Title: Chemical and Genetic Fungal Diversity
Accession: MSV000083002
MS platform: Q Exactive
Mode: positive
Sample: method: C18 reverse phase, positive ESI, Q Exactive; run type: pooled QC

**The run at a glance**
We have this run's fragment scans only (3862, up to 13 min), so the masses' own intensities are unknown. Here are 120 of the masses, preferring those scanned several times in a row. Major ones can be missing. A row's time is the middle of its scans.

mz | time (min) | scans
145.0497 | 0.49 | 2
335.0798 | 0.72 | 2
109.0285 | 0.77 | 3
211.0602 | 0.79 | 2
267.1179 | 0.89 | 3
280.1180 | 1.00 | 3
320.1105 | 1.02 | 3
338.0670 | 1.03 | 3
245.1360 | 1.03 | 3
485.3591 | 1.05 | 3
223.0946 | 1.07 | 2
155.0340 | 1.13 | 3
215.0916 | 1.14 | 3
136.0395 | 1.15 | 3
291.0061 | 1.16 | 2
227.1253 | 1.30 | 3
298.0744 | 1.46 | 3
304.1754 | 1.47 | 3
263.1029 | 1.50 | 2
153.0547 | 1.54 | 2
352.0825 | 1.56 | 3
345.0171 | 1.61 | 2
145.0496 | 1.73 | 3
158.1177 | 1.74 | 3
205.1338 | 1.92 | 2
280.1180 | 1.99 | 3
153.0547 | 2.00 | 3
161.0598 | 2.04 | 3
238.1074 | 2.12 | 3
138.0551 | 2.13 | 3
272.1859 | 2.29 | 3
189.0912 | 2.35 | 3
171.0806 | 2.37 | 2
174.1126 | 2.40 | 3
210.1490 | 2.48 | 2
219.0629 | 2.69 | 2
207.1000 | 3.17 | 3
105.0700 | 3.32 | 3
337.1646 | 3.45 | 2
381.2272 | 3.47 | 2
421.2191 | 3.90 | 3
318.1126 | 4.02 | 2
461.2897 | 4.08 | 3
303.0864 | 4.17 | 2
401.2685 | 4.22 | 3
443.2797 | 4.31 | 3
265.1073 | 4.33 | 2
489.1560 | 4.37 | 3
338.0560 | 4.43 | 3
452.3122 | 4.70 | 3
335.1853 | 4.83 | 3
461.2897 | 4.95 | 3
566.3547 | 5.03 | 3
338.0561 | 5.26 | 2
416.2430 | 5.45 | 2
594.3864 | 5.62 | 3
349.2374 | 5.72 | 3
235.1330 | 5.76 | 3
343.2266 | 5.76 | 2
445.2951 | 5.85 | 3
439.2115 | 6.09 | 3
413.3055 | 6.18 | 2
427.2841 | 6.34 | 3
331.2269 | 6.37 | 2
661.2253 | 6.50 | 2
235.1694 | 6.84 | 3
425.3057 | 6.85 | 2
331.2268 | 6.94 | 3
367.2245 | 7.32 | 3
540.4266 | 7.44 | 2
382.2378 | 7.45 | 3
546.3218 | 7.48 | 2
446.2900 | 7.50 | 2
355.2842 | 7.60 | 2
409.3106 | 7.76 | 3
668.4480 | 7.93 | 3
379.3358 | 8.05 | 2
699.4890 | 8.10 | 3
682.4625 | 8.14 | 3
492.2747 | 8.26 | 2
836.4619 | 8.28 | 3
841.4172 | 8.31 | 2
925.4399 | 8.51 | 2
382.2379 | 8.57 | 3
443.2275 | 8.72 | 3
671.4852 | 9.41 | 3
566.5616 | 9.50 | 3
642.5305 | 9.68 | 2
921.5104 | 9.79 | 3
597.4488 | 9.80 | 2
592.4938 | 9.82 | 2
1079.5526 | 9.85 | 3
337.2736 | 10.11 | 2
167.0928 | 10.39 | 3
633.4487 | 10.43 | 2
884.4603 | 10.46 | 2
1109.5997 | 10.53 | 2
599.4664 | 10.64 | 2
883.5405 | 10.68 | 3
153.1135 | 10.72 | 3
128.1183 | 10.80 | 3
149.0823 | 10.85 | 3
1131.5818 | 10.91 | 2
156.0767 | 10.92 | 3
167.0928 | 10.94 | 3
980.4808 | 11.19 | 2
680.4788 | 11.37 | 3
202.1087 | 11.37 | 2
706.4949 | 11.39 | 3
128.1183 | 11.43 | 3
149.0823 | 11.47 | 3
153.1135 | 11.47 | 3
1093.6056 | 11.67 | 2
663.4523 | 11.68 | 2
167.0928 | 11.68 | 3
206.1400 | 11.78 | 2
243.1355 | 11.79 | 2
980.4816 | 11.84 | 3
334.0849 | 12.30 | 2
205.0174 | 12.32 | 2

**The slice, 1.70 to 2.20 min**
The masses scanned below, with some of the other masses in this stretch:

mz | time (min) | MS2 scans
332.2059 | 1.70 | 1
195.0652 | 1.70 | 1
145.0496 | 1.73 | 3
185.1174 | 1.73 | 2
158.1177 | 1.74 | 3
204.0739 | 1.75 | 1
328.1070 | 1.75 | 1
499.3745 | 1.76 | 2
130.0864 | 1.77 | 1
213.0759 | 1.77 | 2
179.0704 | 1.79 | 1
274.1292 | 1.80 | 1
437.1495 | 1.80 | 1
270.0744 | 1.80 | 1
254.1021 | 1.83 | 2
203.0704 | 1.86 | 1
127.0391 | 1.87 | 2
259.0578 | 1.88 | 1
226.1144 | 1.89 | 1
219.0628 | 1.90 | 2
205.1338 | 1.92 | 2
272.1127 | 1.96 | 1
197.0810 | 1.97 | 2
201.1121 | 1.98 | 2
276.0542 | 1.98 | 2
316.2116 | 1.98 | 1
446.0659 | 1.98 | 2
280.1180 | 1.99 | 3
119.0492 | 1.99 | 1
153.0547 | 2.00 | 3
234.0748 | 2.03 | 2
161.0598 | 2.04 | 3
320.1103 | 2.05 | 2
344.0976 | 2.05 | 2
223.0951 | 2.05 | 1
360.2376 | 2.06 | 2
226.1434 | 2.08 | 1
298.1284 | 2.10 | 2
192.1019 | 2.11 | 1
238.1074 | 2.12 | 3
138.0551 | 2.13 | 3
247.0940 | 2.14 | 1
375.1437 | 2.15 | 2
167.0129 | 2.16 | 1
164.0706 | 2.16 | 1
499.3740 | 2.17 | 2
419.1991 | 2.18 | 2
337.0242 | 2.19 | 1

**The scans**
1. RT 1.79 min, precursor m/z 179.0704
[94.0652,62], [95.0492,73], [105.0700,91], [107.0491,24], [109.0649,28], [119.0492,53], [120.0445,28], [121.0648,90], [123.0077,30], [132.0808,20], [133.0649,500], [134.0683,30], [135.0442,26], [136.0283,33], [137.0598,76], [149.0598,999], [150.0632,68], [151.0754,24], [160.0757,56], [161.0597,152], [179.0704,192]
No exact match. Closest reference: Vanillin, COc1cc(C=O)ccc1O ([M+H]+ 153.0546), shifted by +26.0157 (+C2H2). Likely C10H10O3, observed as [M+H]+. The formula is firmer than the structure.
Peak assignments: 179.0704: C10H11O3+ precursor; 161.0597: C10H9O2+; 149.0598: C9H9O2+; 137.0598: C8H9O2+; 135.0442: C8H7O2+; 133.0649: C9H9O+; 121.0648: C8H9O+; 107.0491: C7H7O+; 105.0700: C8H9+; 95.0492: C6H7O+

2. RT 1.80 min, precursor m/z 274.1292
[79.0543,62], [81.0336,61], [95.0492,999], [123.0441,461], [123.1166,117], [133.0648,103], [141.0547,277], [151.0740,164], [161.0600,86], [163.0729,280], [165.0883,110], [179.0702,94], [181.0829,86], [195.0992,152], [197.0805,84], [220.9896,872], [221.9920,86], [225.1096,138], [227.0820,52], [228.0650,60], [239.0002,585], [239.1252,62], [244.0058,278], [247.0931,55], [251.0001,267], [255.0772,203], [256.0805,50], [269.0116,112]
Ion formula C12H20NO6+; adduct and structure open. A better scan would help confirm this.

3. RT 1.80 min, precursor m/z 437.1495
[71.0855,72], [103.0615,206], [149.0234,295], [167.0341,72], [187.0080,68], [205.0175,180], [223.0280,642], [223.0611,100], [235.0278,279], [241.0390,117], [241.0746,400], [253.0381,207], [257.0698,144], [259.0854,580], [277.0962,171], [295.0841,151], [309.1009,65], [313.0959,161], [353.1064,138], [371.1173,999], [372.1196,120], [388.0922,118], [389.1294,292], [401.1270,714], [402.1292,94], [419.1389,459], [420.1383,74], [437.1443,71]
Reads as metal adduct ion.

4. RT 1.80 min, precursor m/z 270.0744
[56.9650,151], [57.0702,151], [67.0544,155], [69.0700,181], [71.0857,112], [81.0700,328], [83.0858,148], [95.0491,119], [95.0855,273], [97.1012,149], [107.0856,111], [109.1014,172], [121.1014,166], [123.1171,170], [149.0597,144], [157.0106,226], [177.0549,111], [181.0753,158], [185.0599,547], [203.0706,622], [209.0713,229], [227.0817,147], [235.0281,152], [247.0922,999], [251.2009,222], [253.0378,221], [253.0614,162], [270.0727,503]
Ion formula probably C13H13NNaO4+. Another ion of the same compound would help confirm this.

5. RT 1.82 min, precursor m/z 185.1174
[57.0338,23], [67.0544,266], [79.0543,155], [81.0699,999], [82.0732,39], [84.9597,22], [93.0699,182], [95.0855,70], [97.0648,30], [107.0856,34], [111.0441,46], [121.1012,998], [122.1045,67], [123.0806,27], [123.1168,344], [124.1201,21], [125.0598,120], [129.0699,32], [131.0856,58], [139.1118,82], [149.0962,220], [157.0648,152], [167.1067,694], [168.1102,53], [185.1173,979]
C10H17O3+; most likely C10H16O3 as [M+H]+. No structure assigned.
Peak assignments: 185.1173: C10H17O3+ precursor; 167.1067: C10H15O2+; 149.0962: C10H13O+; 139.1118: C9H15O+; 131.0856: C10H11+; 125.0598: C7H9O2+; 123.1168: C9H15+; 121.1012: C9H13+; 111.0441: C6H7O2+; 95.0855: C7H11+; 93.0699: C7H9+; 81.0699: C6H9+; 79.0543: C6H7+; 67.0544: C5H7+

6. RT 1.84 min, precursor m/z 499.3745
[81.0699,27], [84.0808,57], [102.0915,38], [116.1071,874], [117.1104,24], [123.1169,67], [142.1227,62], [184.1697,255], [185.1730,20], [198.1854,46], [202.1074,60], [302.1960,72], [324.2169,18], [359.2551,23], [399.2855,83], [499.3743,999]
C27H51N2O6+; most likely C27H50N2O6 as [M+H]+. No structure assigned.
Peak assignments: 499.3743: C27H51N2O6+ precursor; 399.2855: C21H39N2O5+; 302.1960: C15H28NO5+; 202.1074: C9H16NO4+; 198.1854: C12H24NO+; 184.1697: C11H22NO+; 142.1227: C8H16NO+; 123.1169: C9H15+; 116.1071: C6H14NO+; 102.0915: C5H12NO+; 84.0808: C5H10N+

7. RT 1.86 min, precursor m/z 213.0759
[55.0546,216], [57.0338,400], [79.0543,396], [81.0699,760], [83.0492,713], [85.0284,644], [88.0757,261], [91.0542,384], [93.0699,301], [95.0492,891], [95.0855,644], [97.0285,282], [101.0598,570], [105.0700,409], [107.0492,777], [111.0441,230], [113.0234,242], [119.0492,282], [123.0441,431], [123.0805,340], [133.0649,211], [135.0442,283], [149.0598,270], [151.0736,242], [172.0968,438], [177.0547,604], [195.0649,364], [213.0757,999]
Ion formula C10H13O5+; adduct and structure open.
Peak assignments: 213.0757: C10H13O5+ precursor; 195.0649: C10H11O4+; 177.0547: C10H9O3+; 149.0598: C9H9O2+; 135.0442: C8H7O2+; 133.0649: C9H9O+; 123.0805: C8H11O+; 123.0441: C7H7O2+; 119.0492: C8H7O+; 113.0234: C5H5O3+; 111.0441: C6H7O2+; 107.0492: C7H7O+; 105.0700: C8H9+; 101.0598: C5H9O2+; 97.0285: C5H5O2+; 95.0855: C7H11+; 95.0492: C6H7O+; 93.0699: C7H9+; 91.0542: C7H7+; 85.0284: C4H5O2+; 83.0492: C5H7O+; 81.0699: C6H9+; 79.0543: C6H7+; 57.0338: C3H5O+; 55.0546: C4H7+

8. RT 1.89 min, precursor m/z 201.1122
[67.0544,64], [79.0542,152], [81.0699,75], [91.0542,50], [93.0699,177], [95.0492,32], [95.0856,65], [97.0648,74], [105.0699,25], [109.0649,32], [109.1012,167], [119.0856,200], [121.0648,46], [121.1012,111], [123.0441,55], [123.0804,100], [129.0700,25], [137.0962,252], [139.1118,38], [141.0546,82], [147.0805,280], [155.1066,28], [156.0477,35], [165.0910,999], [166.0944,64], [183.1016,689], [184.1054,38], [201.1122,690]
C10H17O4+; most likely C10H16O4 as [M+H]+. No structure assigned.
Peak assignments: 201.1122: C10H17O4+ precursor; 183.1016: C10H15O3+; 165.0910: C10H13O2+; 147.0805: C10H11O+; 141.0546: C7H9O3+; 137.0962: C9H13O+; 123.0804: C8H11O+; 123.0441: C7H7O2+; 121.1012: C9H13+; 121.0648: C8H9O+; 119.0856: C9H11+; 109.1012: C8H13+; 97.0648: C6H9O+; 95.0856: C7H11+; 93.0699: C7H9+; 91.0542: C7H7+; 81.0699: C6H9+; 79.0542: C6H7+; 67.0544: C5H7+

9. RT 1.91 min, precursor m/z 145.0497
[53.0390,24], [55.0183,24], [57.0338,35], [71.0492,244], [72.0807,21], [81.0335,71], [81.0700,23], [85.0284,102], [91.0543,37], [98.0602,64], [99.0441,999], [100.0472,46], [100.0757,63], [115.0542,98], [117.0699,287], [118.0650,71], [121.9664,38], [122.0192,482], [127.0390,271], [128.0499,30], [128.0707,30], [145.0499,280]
Ion formula C6H9O4+; adduct and structure open.
Peak assignments: 145.0499: C6H9O4+ precursor; 127.0390: C6H7O3+; 99.0441: C5H7O2+; 85.0284: C4H5O2+; 81.0335: C5H5O+; 71.0492: C4H7O+

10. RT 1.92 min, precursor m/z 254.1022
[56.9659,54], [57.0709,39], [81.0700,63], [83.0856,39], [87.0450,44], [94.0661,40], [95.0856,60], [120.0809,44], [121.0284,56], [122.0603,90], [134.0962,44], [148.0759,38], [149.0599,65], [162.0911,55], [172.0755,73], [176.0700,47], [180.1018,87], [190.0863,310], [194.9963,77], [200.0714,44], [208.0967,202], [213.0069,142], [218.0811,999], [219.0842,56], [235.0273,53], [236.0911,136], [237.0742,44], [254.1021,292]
Ion formula C12H16NO5+; adduct and structure open.
Peak assignments: 254.1021: C12H16NO5+ precursor; 236.0911: C12H14NO4+; 218.0811: C12H12NO3+; 208.0967: C11H14NO3+; 200.0714: C12H10NO2+; 190.0863: C11H12NO2+; 180.1018: C10H14NO2+; 176.0700: C10H10NO2+; 172.0755: C11H10NO+; 162.0911: C10H12NO+; 149.0599: C9H9O2+; 134.0962: C9H12N+; 122.0603: C7H8NO+; 121.0284: C7H5O2+; 120.0809: C8H10N+; 95.0856: C7H11+; 94.0661: C6H8N+; 87.0450: C4H7O2+; 81.0700: C6H9+

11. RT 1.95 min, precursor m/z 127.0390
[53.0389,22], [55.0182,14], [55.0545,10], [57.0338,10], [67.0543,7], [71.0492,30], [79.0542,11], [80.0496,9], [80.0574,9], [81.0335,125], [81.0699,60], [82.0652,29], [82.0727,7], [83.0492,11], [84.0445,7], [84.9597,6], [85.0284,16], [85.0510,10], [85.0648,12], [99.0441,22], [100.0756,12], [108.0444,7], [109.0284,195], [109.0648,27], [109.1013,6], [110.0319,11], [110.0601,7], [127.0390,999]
Ion formula C6H7O3+; adduct and structure open.
Peak assignments: 127.0390: C6H7O3+ precursor; 109.0284: C6H5O2+; 99.0441: C5H7O2+; 85.0284: C4H5O2+; 83.0492: C5H7O+; 81.0335: C5H5O+; 71.0492: C4H7O+; 57.0338: C3H5O+; 55.0545: C4H7+; 55.0182: C3H3O+; 53.0389: C4H5+

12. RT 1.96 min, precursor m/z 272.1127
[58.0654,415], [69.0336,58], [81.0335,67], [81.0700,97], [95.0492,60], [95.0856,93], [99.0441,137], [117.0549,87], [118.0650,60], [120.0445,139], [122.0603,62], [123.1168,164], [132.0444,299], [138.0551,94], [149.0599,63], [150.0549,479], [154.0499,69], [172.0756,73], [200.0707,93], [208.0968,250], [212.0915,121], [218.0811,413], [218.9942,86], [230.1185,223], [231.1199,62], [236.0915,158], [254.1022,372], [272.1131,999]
C12H18NO6+; most likely C12H17NO6 as [M+H]+. No structure assigned. Class: Benzene and substituted derivatives.
Ranked candidates for C12H17NO6 [M+H]+: 0.15 O=C(O)c1ccccc1NCC(O)C(O)C(O)CO; 0.03 O=C(O)c1ccc(NCC(O)C(O)C(O)CO)cc1 (in silico); 0.82 something else
Peak assignments: 272.1131: C12H18NO6+ precursor; 254.1022: C12H16NO5+; 236.0915: C12H14NO4+; 218.0811: C12H12NO3+; 212.0915: C10H14NO4+; 208.0968: C11H14NO3+; 200.0707: C12H10NO2+; 172.0756: C11H10NO+; 154.0499: C7H8NO3+; 150.0549: C8H8NO2+; 149.0599: C9H9O2+; 138.0551: C7H8NO2+; 132.0444: C8H6NO+; 123.1168: C9H15+; 122.0603: C7H8NO+; 120.0445: C7H6NO+; 118.0650: C8H8N+; 117.0549: C5H9O3+; 99.0441: C5H7O2+; 95.0856: C7H11+; 95.0492: C6H7O+; 81.0700: C6H9+; 81.0335: C5H5O+; 69.0336: C4H5O+; 58.0654: C3H8N+

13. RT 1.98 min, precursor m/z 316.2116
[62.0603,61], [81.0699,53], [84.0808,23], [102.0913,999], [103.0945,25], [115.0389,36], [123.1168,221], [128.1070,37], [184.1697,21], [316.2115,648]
Ion formula C16H30NO5+; adduct and structure open.
Peak assignments: 316.2115: C16H30NO5+ precursor; 123.1168: C9H15+; 102.0913: C5H12NO+; 81.0699: C6H9+; 62.0603: C2H8NO+

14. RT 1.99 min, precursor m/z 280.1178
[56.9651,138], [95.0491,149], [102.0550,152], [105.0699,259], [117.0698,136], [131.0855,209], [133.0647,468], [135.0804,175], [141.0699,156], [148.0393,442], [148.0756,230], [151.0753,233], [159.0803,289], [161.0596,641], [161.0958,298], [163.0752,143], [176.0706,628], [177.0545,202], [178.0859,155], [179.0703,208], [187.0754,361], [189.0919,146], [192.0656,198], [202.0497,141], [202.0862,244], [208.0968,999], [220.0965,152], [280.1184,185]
Ion formula C14H18NO5+; adduct and structure open.
Ranked candidates: 0.32 C=C1C(O)C2(C(=O)N1OC)C(=CCC)C=CC(=O)C2O as [M+H]+; 0.08 CCC=C1C=CC(=O)C(O)C12C(=O)N(OC)C1(C)OC21 as [M+H]+; 0.04 CC=CC1C=CC(=O)C(O)C12C(=O)N(OC)C(C)(O)C2O as [M+H-H2O]+; 0.56 something else
Peak assignments: 280.1184: C14H18NO5+ precursor; 220.0965: C12H14NO3+; 208.0968: C11H14NO3+; 202.0862: C12H12NO2+; 202.0497: C11H8NO3+; 192.0656: C10H10NO3+; 189.0919: C12H13O2+; 187.0754: C12H11O2+; 179.0703: C10H11O3+; 178.0859: C10H12NO2+; 177.0545: C10H9O3+; 176.0706: C10H10NO2+; 163.0752: C10H11O2+; 161.0958: C11H13O+; 161.0596: C10H9O2+; 159.0803: C11H11O+; 151.0753: C9H11O2+; 148.0756: C9H10NO+; 148.0393: C8H6NO2+; 141.0699: C11H9+; 135.0804: C9H11O+; 133.0647: C9H9O+; 131.0855: C10H11+; 117.0698: C9H9+; 105.0699: C8H9+; 102.0550: C4H8NO2+; 95.0491: C6H7O+

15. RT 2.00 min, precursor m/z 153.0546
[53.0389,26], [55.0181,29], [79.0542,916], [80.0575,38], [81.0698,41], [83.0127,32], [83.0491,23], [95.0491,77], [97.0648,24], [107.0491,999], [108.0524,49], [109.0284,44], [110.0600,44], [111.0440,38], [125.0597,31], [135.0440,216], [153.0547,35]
Ion formula C8H9O3+; adduct and structure open.
Peak assignments: 153.0547: C8H9O3+ precursor; 135.0440: C8H7O2+; 109.0284: C6H5O2+; 107.0491: C7H7O+; 95.0491: C6H7O+; 81.0698: C6H9+; 79.0542: C6H7+

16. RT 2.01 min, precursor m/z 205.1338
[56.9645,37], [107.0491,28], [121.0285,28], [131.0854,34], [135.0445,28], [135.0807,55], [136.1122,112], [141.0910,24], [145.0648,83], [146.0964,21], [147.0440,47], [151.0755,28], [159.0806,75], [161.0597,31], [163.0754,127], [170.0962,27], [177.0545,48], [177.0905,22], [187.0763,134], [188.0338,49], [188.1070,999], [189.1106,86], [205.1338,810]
Ion formula C12H17N2O+; adduct and structure open.
Peak assignments: 205.1338: C12H17N2O+ precursor; 188.1070: C12H14NO+; 159.0806: C11H11O+; 145.0648: C10H9O+; 136.1122: C9H14N+; 135.0807: C9H11O+

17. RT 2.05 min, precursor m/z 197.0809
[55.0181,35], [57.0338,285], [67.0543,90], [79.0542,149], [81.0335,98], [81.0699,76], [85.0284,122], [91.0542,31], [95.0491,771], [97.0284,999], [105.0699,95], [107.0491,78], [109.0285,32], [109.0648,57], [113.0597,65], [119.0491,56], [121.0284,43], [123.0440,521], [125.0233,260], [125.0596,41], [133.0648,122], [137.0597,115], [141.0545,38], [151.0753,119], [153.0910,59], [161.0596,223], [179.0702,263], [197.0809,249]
Ion formula C10H13O4+; adduct and structure open.
Peak assignments: 197.0809: C10H13O4+ precursor; 179.0702: C10H11O3+; 161.0596: C10H9O2+; 153.0910: C9H13O2+; 151.0753: C9H11O2+; 137.0597: C8H9O2+; 133.0648: C9H9O+; 125.0596: C7H9O2+; 125.0233: C6H5O3+; 123.0440: C7H7O2+; 121.0284: C7H5O2+; 119.0491: C8H7O+; 113.0597: C6H9O2+; 109.0648: C7H9O+; 107.0491: C7H7O+; 105.0699: C8H9+; 97.0284: C5H5O2+; 95.0491: C6H7O+; 85.0284: C4H5O2+; 81.0699: C6H9+; 81.0335: C5H5O+; 79.0542: C6H7+; 67.0543: C5H7+; 57.0338: C3H5O+

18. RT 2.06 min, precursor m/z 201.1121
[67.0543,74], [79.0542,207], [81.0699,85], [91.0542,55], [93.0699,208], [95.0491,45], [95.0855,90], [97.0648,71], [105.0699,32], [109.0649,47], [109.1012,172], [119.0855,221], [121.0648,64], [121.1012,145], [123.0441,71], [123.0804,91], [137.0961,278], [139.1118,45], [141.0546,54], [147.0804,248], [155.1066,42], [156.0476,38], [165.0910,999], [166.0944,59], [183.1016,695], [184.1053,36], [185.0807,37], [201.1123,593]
Ion formula C10H17O4+; adduct and structure open.
Peak assignments: 201.1123: C10H17O4+ precursor; 183.1016: C10H15O3+; 165.0910: C10H13O2+; 155.1066: C9H15O2+; 147.0804: C10H11O+; 141.0546: C7H9O3+; 139.1118: C9H15O+; 137.0961: C9H13O+; 123.0804: C8H11O+; 123.0441: C7H7O2+; 121.1012: C9H13+; 121.0648: C8H9O+; 119.0855: C9H11+; 109.1012: C8H13+; 109.0649: C7H9O+; 97.0648: C6H9O+; 95.0855: C7H11+; 95.0491: C6H7O+; 93.0699: C7H9+; 91.0542: C7H7+; 81.0699: C6H9+; 79.0542: C6H7+; 67.0543: C5H7+

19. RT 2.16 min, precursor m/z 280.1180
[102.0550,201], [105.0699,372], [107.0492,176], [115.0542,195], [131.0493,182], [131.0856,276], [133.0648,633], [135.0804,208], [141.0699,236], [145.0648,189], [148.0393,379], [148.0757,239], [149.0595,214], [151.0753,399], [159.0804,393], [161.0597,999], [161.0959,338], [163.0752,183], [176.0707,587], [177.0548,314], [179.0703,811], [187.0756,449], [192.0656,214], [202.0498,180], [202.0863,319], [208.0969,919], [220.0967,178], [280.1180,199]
Ion formula C14H18NO5+; adduct and structure open.
Ranked candidates: 0.32 C=C1C(O)C2(C(=O)N1OC)C(=CCC)C=CC(=O)C2O as [M+H]+; 0.08 CCC=C1C=CC(=O)C(O)C12C(=O)N(OC)C1(C)OC21 as [M+H]+; 0.04 CC=CC1C=CC(=O)C(O)C12C(=O)N(OC)C(C)(O)C2O as [M+H-H2O]+; 0.56 something else
Peak assignments: 280.1180: C14H18NO5+ precursor; 220.0967: C12H14NO3+; 208.0969: C11H14NO3+; 202.0863: C12H12NO2+; 202.0498: C11H8NO3+; 192.0656: C10H10NO3+; 187.0756: C12H11O2+; 179.0703: C10H11O3+; 177.0548: C10H9O3+; 176.0707: C10H10NO2+; 163.0752: C10H11O2+; 161.0959: C11H13O+; 161.0597: C10H9O2+; 159.0804: C11H11O+; 151.0753: C9H11O2+; 149.0595: C9H9O2+; 148.0757: C9H10NO+; 148.0393: C8H6NO2+; 145.0648: C10H9O+; 141.0699: C11H9+; 135.0804: C9H11O+; 133.0648: C9H9O+; 131.0856: C10H11+; 131.0493: C9H7O+; 115.0542: C9H7+; 107.0492: C7H7O+; 105.0699: C8H9+; 102.0550: C4H8NO2+

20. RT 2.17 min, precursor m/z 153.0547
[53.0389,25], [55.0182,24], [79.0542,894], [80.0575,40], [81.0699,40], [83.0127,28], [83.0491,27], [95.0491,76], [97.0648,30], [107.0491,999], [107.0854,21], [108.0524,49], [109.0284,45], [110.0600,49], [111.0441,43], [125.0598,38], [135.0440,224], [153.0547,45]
C8H9O3+; most likely C8H8O3 as [M+H]+. No structure assigned.
Ranked candidates for C8H8O3 [M+H]+: 0.06 6,8a-dihydro-4aH-pyrano[3,2-b]pyran-2-one, O=C1C=CC2OCC=CC2O1; 0.06 CC1OC1C=C1C=CC(=O)O1 (in silico); 0.03 5-[(E)-4-hydroxybut-2-enylidene]furan-2-one, O=C1C=CC(=CC=CCO)O1; 0.85 something else
Peak assignments: 153.0547: C8H9O3+ precursor; 135.0440: C8H7O2+; 111.0441: C6H7O2+; 109.0284: C6H5O2+; 107.0491: C7H7O+; 95.0491: C6H7O+; 81.0699: C6H9+; 79.0542: C6H7+

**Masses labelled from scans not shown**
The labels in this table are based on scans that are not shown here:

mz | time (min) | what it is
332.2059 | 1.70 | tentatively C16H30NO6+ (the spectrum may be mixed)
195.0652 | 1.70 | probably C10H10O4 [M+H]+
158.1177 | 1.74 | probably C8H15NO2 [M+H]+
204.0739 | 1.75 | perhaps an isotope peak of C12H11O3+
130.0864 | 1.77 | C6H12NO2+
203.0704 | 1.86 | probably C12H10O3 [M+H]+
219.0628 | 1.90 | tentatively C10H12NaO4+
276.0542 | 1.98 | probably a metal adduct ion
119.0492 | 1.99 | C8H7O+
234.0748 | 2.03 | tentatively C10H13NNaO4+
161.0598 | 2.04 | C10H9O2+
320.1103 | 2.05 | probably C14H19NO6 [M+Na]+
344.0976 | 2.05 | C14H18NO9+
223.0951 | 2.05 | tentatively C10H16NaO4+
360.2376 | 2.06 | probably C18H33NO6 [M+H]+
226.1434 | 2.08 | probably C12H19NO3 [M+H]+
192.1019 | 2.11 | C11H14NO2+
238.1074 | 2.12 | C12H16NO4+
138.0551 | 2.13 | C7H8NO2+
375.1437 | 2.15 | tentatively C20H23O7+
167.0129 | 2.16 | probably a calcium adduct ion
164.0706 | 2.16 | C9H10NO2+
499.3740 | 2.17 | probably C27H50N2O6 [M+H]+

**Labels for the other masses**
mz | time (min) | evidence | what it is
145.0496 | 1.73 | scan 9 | C6H9O4+
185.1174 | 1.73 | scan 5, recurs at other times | probably C10H16O3 [M+H]+ (perhaps background, or a peak's tail)
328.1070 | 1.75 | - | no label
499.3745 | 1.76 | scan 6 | probably C27H50N2O6 [M+H]+
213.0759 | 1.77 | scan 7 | C10H13O5+
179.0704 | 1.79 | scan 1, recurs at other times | probably C10H10O3 [M+H]+ (perhaps background, or a peak's tail)
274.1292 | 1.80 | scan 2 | probably C12H20NO6+
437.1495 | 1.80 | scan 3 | probably a metal adduct ion
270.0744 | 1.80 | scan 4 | tentatively C13H13NNaO4+
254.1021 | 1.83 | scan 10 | C12H16NO5+
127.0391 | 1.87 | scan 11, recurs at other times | C6H7O3+ (perhaps background, or a peak's tail)
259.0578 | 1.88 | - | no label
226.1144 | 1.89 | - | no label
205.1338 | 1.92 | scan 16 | C12H17N2O+
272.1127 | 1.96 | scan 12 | probably C12H17NO6 [M+H]+
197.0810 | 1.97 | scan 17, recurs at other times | C10H13O4+ (perhaps background, or a peak's tail)
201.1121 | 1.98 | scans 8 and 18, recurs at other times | probably C10H16O4 [M+H]+ (perhaps background, or a peak's tail)
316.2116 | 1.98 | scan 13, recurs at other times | C16H30NO5+ (perhaps background, or a peak's tail)
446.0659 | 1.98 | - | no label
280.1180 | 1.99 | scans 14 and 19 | C14H18NO5+
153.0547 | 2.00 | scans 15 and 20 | probably C8H8O3 [M+H]+
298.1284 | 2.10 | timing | probably [M+H]+ of the molecule that gives 320.1103 (C14H19NO6)
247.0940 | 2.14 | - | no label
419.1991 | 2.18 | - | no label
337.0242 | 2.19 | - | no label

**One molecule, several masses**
- At 2.05 min, 2 masses probably come from one molecule, C14H19NO6: 320.1103 [M+Na]+ and 298.1284 [M+H]+.